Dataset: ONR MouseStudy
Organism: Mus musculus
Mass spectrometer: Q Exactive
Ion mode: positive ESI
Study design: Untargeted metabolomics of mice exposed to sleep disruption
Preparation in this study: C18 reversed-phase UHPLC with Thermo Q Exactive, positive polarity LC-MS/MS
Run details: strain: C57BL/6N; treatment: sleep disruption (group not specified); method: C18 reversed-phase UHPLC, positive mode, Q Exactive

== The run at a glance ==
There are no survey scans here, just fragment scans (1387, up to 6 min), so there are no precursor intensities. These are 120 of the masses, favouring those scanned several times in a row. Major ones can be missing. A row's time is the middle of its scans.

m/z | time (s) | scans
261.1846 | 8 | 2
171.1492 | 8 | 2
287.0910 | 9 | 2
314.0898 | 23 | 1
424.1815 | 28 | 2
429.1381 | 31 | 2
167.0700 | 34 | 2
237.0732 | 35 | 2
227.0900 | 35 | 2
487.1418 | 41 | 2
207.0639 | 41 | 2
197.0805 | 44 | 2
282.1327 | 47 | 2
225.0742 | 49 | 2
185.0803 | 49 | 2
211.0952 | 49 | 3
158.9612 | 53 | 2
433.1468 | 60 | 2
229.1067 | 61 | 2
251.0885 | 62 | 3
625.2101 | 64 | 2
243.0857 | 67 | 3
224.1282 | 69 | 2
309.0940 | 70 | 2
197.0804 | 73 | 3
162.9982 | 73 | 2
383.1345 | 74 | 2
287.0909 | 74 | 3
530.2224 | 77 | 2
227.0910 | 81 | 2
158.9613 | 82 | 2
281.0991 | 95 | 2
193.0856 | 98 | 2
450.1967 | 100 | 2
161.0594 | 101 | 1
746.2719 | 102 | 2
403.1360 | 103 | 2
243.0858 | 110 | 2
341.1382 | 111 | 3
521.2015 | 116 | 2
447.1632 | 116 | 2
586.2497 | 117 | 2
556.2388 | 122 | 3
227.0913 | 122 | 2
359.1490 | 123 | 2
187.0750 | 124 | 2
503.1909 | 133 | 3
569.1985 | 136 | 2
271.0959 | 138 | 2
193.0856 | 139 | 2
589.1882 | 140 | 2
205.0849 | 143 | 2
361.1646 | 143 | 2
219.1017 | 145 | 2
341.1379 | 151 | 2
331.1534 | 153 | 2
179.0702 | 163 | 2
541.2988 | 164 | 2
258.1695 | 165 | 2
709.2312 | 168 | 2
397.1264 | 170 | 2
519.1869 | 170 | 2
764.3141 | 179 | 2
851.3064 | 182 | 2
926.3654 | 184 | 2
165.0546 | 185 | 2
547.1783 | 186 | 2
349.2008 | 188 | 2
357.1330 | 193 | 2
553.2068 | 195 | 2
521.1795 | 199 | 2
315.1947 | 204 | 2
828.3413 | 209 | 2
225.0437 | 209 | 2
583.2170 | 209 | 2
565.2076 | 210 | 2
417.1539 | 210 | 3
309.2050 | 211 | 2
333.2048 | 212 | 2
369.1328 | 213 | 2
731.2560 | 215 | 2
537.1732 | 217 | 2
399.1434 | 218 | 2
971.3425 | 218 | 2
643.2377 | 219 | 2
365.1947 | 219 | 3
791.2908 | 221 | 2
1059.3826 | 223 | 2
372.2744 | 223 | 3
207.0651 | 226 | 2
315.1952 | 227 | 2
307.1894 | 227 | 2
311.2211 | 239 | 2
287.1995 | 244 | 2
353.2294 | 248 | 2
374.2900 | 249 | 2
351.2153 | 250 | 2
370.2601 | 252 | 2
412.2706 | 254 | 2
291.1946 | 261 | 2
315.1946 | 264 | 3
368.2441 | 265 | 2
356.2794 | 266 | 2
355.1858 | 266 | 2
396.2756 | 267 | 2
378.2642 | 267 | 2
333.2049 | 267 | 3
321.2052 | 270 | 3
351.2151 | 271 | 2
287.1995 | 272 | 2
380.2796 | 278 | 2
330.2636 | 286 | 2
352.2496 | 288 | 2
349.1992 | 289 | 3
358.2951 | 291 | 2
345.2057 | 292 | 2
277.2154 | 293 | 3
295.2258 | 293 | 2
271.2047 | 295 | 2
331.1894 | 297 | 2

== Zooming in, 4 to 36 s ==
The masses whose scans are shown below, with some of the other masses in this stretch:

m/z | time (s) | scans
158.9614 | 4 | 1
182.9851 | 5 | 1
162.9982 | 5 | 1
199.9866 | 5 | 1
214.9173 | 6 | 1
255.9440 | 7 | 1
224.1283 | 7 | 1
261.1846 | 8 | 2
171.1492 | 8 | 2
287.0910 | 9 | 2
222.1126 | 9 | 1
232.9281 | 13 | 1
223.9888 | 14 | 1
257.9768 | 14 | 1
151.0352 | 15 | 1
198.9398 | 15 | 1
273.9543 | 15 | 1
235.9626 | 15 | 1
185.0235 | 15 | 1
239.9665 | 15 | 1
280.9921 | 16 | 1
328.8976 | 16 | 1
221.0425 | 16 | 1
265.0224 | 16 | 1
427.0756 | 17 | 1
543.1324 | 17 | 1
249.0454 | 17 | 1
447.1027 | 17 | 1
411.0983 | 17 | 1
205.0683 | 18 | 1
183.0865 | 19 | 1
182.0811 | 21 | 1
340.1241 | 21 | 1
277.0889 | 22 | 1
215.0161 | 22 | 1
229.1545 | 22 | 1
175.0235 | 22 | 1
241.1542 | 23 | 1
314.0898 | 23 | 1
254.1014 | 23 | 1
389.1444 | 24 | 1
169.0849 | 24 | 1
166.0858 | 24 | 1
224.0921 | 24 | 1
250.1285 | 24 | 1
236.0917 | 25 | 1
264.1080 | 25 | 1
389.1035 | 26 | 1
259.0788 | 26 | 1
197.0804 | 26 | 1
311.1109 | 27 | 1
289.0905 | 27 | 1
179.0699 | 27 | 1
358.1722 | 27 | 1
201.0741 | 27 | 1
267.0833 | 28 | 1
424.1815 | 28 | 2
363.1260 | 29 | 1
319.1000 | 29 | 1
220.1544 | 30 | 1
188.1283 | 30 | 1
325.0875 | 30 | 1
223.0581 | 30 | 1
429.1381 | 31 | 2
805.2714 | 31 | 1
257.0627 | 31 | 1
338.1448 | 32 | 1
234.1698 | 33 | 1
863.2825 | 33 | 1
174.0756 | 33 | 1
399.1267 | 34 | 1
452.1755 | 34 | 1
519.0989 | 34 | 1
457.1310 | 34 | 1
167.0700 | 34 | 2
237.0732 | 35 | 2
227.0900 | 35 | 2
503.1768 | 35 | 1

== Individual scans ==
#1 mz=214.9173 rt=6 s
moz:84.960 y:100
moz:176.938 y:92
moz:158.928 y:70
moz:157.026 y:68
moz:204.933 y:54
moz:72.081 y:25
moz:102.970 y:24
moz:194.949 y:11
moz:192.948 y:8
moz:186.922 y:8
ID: Reads as inorganic or metal-containing ion.

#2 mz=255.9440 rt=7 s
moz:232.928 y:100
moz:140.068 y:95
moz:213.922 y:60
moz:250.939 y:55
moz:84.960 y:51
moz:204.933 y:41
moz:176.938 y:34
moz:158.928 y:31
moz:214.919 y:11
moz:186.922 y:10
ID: Reads as inorganic or metal-containing ion.

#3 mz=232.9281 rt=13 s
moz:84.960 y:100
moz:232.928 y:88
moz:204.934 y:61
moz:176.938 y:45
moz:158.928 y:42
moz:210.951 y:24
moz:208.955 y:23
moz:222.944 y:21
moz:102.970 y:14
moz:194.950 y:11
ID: Reads as inorganic or metal-containing ion.

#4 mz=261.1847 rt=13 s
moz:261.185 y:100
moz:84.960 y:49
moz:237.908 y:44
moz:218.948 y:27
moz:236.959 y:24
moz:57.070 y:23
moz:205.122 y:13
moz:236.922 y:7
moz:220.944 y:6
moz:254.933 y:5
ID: Tentative composition C17H25O2+. Some main peaks are unassigned, so the spectrum may be mixed.

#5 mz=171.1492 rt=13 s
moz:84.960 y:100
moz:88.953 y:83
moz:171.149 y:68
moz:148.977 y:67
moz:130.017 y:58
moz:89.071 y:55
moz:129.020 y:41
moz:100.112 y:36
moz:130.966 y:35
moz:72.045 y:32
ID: Ion formula C9H19N2O+; adduct and structure open. A better scan would help confirm this. Some main peaks are unassigned, so the spectrum may be mixed.

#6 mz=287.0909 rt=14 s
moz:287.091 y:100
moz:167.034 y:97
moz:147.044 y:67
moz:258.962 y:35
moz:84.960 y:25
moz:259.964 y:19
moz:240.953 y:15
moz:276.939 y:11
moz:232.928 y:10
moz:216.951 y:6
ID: [M+H]+ of C16H14O5; best candidate, uncertain: Sakuranetin, COc1cc(O)c2c(c1)OC(c1ccc(O)cc1)CC2=O. Class: Flavonoids.
Peak formulas, by exact mass: 147.044: C9H7O2+; 167.034: C8H7O4+; 287.091: C16H15O5+ precursor
Structure candidates for C16H14O5 [M+H]+, most likely first: Sakuranetin, COc1cc(O)c2c(c1)OC(c1ccc(O)cc1)CC2=O: 0.56; COc1cc(O)cc2c1C(=O)CC(c1ccc(O)cc1)O2: 0.05; Poriol, Cc1c(O)cc2c(c1O)C(=O)CC(c1ccc(O)cc1)O2: 0.05; Helichrysetin, COc1cc(O)cc(O)c1C(=O)C=Cc1ccc(O)cc1: 0.03; other: 0.31

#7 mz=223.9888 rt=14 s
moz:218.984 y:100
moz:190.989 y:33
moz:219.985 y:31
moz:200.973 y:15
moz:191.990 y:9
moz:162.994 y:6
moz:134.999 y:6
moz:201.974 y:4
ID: Reads as metal adduct ion.

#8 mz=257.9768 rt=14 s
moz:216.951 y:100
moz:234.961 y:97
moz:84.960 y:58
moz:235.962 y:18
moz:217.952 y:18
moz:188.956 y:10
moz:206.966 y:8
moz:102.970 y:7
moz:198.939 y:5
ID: Reads as inorganic or metal-containing ion.

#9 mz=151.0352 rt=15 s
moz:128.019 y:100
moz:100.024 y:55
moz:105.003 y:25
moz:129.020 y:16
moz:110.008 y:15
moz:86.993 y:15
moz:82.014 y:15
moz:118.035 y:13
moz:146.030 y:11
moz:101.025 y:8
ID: Reads as magnesium adduct ion (MgC5H7N2O2+).

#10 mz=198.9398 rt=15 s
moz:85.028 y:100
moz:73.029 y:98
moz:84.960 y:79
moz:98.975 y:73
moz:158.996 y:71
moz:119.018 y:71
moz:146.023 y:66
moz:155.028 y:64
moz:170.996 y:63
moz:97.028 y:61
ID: Reads as inorganic or metal-containing ion. A better scan would help confirm this.

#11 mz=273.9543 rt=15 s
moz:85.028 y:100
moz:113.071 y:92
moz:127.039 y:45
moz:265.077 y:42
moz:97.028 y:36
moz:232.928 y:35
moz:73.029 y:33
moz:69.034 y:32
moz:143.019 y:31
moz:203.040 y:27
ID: Reads as inorganic or metal-containing ion. A better scan would help confirm this.

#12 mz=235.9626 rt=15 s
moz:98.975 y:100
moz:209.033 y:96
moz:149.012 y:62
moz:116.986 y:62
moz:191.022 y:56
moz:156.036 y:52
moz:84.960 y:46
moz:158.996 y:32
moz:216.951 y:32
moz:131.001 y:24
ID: Reads as inorganic or metal-containing ion. A better scan would help confirm this.

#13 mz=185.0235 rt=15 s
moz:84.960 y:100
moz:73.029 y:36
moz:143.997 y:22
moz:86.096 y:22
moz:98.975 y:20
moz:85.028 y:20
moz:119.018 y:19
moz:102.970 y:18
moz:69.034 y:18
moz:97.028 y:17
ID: Reads as calcium adduct ion (CaC5H9N2O3+). A better scan would help confirm this.

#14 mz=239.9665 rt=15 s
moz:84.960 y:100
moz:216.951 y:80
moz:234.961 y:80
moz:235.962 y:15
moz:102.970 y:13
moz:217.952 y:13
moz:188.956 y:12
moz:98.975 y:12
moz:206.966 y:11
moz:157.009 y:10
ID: Reads as inorganic or metal-containing ion.

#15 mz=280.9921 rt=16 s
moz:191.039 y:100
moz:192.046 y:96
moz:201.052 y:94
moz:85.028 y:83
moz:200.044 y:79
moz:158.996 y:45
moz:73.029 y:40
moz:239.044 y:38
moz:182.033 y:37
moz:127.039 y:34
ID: Reads as inorganic or metal-containing ion. A better scan would help confirm this.

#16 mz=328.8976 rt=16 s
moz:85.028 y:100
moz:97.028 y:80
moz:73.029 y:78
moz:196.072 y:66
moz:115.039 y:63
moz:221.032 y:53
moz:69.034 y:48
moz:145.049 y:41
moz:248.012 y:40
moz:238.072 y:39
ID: Reads as inorganic or metal-containing ion. A better scan would help confirm this.

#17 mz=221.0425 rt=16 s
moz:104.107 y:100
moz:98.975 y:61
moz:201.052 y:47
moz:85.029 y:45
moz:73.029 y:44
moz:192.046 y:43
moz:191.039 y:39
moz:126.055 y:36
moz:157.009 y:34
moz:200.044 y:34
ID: Small ions: 85.029 C4H5O2+, 73.029 C3H5O2+. No formula scored well. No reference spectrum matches.

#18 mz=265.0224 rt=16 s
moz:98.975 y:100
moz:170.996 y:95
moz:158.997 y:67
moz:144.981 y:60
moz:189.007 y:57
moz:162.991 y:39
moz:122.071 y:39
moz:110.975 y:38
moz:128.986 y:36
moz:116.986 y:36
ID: Reads as calcium adduct ion (CaC7H13O8+).

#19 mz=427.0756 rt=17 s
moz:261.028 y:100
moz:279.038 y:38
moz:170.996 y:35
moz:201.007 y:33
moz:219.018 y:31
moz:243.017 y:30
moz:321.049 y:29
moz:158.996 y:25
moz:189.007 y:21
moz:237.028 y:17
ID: No formula scored well. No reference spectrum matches.

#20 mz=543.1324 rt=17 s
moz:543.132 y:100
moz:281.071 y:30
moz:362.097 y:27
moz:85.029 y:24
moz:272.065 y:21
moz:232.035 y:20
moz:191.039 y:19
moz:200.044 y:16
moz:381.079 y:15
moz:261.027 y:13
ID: C21H28NaO15+; most likely C21H28O15 as [M+Na]+. No structure assigned. A better scan would help confirm this.
Peak formulas, by exact mass: 85.029: C4H5O2+; 200.044: C10H9NaO3+•; 232.035: C10H9NaO5+•; 272.065: C13H13NaO5+•; 362.097: C16H19NaO8+•; 381.079: C15H18NaO10+; 543.132: C21H28NaO15+ precursor

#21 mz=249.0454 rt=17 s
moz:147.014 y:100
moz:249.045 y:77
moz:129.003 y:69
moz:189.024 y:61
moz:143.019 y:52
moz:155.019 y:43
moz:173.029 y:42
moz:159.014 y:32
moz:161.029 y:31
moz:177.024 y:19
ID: Neutral losses: C2H4O2 to 189.024. No formula scored well. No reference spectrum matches.

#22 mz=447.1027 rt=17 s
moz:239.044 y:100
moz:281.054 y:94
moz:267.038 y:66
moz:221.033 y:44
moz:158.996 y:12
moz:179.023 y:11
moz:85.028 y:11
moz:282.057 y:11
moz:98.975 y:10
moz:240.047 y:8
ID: Neutral losses: C6H12O6 to 267.038. Small ions: 85.028 C4H5O2+. No formula scored well. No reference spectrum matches.

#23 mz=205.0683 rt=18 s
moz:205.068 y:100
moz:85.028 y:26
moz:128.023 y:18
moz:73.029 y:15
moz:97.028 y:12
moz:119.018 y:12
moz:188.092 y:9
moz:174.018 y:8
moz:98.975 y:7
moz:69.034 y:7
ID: Tentative composition C6H14NaO6+. A better scan would help confirm this.

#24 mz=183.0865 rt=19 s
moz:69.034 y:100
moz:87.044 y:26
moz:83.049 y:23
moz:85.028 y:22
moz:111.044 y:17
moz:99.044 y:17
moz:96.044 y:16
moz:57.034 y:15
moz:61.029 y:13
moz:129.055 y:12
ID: C6H14O6, [M+H]+: Mannitol or an isomer (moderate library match). OCC(O)C(O)C(O)C(O)CO. Compound class: Organic oxygen compounds / Organooxygen compounds.
Peak formulas, by exact mass: 57.034: C3H5O+; 61.029: C2H5O2+; 69.034: C4H5O+; 83.049: C5H7O+; 85.028: C4H5O2+; 87.044: C4H7O2+; 99.044: C5H7O2+; 111.044: C6H7O2+; 129.055: C6H9O3+

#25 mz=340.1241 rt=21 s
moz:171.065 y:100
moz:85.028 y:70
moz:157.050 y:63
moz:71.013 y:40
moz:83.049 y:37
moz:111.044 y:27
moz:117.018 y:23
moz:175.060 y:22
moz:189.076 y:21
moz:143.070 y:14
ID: C12H22NO10+; most likely C12H18O10 as [M+NH4]+. No structure assigned.
Peak formulas, by exact mass: 71.013: C3H3O2+; 83.049: C5H7O+; 85.028: C4H5O2+; 111.044: C6H7O2+; 117.018: C4H5O4+; 143.070: C7H11O3+; 157.050: C7H9O4+; 171.065: C8H11O4+; 175.060: C7H11O5+; 189.076: C8H13O5+
Structure candidates for C12H18O10 [M+NH4]+, most likely first: Lepidimoic acid, CC1OC(O)C(OC2OC(C(=O)O)=CC(O)C2O)C(O)C1O: 0.17; CC(O)C(O)C(O)C(C=O)OC1OC(C(=O)O)=CC(O)C1O: 0.03; other: 0.80

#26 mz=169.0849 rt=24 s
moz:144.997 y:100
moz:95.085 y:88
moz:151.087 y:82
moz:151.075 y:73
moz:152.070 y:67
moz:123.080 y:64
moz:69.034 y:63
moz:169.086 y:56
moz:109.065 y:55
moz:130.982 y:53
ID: Tentative composition C9H13O3+.

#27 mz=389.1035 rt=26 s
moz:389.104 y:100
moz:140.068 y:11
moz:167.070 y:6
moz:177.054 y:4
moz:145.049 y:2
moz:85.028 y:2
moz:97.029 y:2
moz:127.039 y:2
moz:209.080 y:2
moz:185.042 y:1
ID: Small ions: 97.029 C5H5O2+, 85.028 C4H5O2+. No formula scored well. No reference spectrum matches.

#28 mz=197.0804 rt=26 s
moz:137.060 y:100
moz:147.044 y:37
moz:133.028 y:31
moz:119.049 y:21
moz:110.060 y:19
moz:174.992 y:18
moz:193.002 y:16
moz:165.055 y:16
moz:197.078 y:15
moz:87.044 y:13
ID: Tentative composition C10H13O4+.
Peak formulas, by exact mass: 87.044: C4H7O2+; 119.049: C8H7O+; 133.028: C8H5O2+; 147.044: C9H7O2+; 165.055: C9H9O3+

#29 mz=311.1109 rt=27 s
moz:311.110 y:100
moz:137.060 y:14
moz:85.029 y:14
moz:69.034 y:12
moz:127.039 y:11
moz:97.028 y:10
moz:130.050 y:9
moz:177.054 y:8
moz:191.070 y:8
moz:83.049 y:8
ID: Small ions: 130.050 C5H8NO3+, 85.029 C4H5O2+, 83.049 C5H7O+, 69.034 C4H5O+. No formula scored well. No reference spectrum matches.

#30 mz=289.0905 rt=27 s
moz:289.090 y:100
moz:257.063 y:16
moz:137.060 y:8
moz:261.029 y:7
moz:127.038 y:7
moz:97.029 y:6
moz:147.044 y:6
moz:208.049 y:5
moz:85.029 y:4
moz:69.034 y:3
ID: Tentative composition C11H14N4NaO4+.
Peak formulas, by exact mass: 69.034: C4H5O+; 85.029: C4H5O2+; 97.029: C5H5O2+; 127.038: C6H7O3+; 147.044: C9H7O2+; 257.063: C10H10N4NaO3+; 289.090: C11H14N4NaO4+ precursor

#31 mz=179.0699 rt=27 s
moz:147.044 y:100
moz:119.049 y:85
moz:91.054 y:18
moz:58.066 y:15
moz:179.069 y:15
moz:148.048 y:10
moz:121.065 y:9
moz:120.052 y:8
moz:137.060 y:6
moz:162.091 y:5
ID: Likely Methyl 4-hydroxycinnamate, COC(=O)C=Cc1ccc(O)cc1 or a close isomer (C10H10O3, [M+H]+). Class: Cinnamic acids and derivatives.
Peak formulas, by exact mass: 91.054: C7H7+; 119.049: C8H7O+; 121.065: C8H9O+; 147.044: C9H7O2+; 179.069: C10H11O3+ precursor
Structure candidates for C10H10O3 [M+H]+, most likely first: Methyl 4-hydroxycinnamate, COC(=O)C=Cc1ccc(O)cc1: 0.31; methyl (2E)-3-(3-hydroxyphenyl)acrylate, COC(=O)C=Cc1cccc(O)c1: 0.04; other: 0.65

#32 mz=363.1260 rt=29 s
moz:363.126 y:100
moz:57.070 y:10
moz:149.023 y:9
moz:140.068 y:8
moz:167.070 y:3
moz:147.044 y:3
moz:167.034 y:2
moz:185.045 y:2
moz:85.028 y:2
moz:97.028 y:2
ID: [M+Na]+ of C13H24O10; a weak lead is Gaultherioside, CCOC1OC(COC2OCC(O)C(O)C2O)C(O)C(O)C1O or something close to it. Class: Organooxygen compounds. This ion alone may not settle the call.
Peak formulas, by exact mass: 57.070: C4H9+; 85.028: C4H5O2+; 97.028: C5H5O2+; 147.044: C9H7O2+; 149.023: C8H5O3+; 167.034: C8H7O4+; 167.070: C9H11O3+; 185.045: C8H9O5+; 363.126: C13H24NaO10+ precursor

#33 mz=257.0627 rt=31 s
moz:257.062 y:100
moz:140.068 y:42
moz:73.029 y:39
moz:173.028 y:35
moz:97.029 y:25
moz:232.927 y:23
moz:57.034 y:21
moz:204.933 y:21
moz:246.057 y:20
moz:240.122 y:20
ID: Small ions: 97.029 C5H5O2+, 73.029 C3H5O2+, 57.034 C3H5O+. No formula scored well. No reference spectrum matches.

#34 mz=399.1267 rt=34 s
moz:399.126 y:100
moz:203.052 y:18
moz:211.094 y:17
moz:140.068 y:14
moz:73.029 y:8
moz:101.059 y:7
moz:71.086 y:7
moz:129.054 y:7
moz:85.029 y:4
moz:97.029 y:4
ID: C16H24NaO10+; most likely C16H24O10 as [M+Na]+. No structure assigned. This ion alone may not settle the call.
Peak formulas, by exact mass: 71.086: C5H11+; 73.029: C3H5O2+; 85.029: C4H5O2+; 97.029: C5H5O2+; 101.059: C5H9O2+; 129.054: C6H9O3+; 203.052: C6H12NaO6+; 211.094: C9H16NaO4+; 399.126: C16H24NaO10+ precursor

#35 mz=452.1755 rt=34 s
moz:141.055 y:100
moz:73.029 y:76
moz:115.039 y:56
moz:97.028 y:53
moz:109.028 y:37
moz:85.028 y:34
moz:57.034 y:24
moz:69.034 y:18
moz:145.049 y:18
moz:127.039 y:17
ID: C18H30NO12+; most likely C18H26O12 as [M+NH4]+. No structure assigned. Class: Organooxygen compounds.
Peak formulas, by exact mass: 57.034: C3H5O+; 69.034: C4H5O+; 73.029: C3H5O2+; 85.028: C4H5O2+; 97.028: C5H5O2+; 109.028: C6H5O2+; 115.039: C5H7O3+; 127.039: C6H7O3+; 141.055: C7H9O3+; 145.049: C6H9O4+

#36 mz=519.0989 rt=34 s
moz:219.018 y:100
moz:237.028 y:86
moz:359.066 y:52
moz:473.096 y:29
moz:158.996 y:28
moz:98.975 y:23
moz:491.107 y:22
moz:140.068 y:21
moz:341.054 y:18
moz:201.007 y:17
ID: Neutral losses: CO to 491.107, CH2O2 to 473.096. Candidate ion formulas, none certain: C22H23N4O7S2+ 0.13. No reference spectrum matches.

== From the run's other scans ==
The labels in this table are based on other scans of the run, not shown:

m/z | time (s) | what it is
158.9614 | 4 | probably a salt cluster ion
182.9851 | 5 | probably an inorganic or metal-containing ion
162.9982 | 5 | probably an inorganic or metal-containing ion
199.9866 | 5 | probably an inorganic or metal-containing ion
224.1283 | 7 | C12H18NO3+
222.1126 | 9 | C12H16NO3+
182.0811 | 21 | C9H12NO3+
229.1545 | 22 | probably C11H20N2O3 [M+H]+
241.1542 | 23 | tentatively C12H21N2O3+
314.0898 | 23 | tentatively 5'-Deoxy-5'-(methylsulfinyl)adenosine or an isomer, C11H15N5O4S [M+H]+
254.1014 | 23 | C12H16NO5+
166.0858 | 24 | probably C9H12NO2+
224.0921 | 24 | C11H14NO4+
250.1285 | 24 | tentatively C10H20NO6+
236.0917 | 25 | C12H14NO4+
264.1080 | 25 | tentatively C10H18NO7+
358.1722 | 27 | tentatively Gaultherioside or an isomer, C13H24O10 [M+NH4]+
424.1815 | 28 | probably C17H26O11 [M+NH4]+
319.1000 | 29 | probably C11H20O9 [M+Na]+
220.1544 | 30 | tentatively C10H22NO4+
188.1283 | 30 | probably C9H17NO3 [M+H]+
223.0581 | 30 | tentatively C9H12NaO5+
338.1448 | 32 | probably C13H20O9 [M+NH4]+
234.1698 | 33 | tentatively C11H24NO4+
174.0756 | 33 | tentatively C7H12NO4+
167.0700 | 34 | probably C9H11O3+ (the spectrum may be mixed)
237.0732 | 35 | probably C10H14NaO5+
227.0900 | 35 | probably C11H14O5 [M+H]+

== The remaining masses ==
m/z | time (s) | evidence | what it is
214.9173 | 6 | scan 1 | probably an inorganic or metal-containing ion
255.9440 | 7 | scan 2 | probably an inorganic or metal-containing ion
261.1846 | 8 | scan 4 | tentatively C17H25O2+ (the spectrum may be mixed)
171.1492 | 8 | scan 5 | probably C9H19N2O+ (the spectrum may be mixed)
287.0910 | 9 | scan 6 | tentatively Sakuranetin, C16H14O5 [M+H]+
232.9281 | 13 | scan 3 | probably an inorganic or metal-containing ion
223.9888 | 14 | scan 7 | probably a metal adduct ion
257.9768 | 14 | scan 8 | probably an inorganic or metal-containing ion
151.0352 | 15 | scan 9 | probably a magnesium adduct ion
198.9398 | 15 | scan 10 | probably an inorganic or metal-containing ion
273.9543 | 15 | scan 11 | probably an inorganic or metal-containing ion
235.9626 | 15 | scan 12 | probably an inorganic or metal-containing ion
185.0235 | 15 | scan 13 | probably a calcium adduct ion
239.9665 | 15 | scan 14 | probably an inorganic or metal-containing ion
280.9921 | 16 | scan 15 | probably an inorganic or metal-containing ion
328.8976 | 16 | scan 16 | probably an inorganic or metal-containing ion
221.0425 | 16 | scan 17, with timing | probably [M+K]+ of the molecule that gives 183.0865 (tentatively Mannitol or an isomer)
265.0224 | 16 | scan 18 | probably a calcium adduct ion
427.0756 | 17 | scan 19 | no label
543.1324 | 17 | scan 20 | probably C21H28O15 [M+Na]+
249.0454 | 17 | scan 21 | no label
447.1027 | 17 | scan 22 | no label
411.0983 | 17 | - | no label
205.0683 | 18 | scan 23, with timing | probably [M+Na]+ of the molecule that gives 183.0865 (tentatively Mannitol or an isomer)
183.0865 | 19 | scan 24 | tentatively Mannitol or an isomer, C6H14O6 [M+H]+
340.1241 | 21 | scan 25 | probably C12H18O10 [M+NH4]+
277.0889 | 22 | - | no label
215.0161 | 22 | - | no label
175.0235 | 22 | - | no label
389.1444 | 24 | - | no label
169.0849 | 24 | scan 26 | tentatively C9H13O3+
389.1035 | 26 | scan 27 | no label
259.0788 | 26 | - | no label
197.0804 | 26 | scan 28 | tentatively C10H13O4+
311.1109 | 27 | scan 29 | no label
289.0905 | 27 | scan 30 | tentatively C11H14N4NaO4+
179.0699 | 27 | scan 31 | likely Methyl 4-hydroxycinnamate or an isomer, C10H10O3 [M+H]+
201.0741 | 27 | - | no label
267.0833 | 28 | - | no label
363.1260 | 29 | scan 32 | tentatively Gaultherioside or an isomer, C13H24O10 [M+Na]+
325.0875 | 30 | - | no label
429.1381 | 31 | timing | probably [M+Na]+ of the molecule that gives 424.1815 (C17H26O11)
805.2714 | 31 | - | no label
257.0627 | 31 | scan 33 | no label
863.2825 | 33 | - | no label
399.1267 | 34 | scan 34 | probably C16H24O10 [M+Na]+
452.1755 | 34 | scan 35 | probably C18H26O12 [M+NH4]+
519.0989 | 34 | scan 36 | no label
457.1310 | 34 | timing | probably [M+Na]+ of the molecule that gives 452.1755 (C18H26O12)
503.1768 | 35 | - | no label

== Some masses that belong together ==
- At 19 s, 3 masses probably come from one molecule, tentatively Mannitol or an isomer (C6H14O6): 183.0865 [M+H]+, 205.0683 [M+Na]+ and 221.0425 [M+K]+.
- At 28 s, 2 masses probably come from one molecule, C17H26O11: 424.1815 [M+NH4]+ and 429.1381 [M+Na]+.
- At 34 s, 2 masses probably come from one molecule, C18H26O12: 452.1755 [M+NH4]+ and 457.1310 [M+Na]+.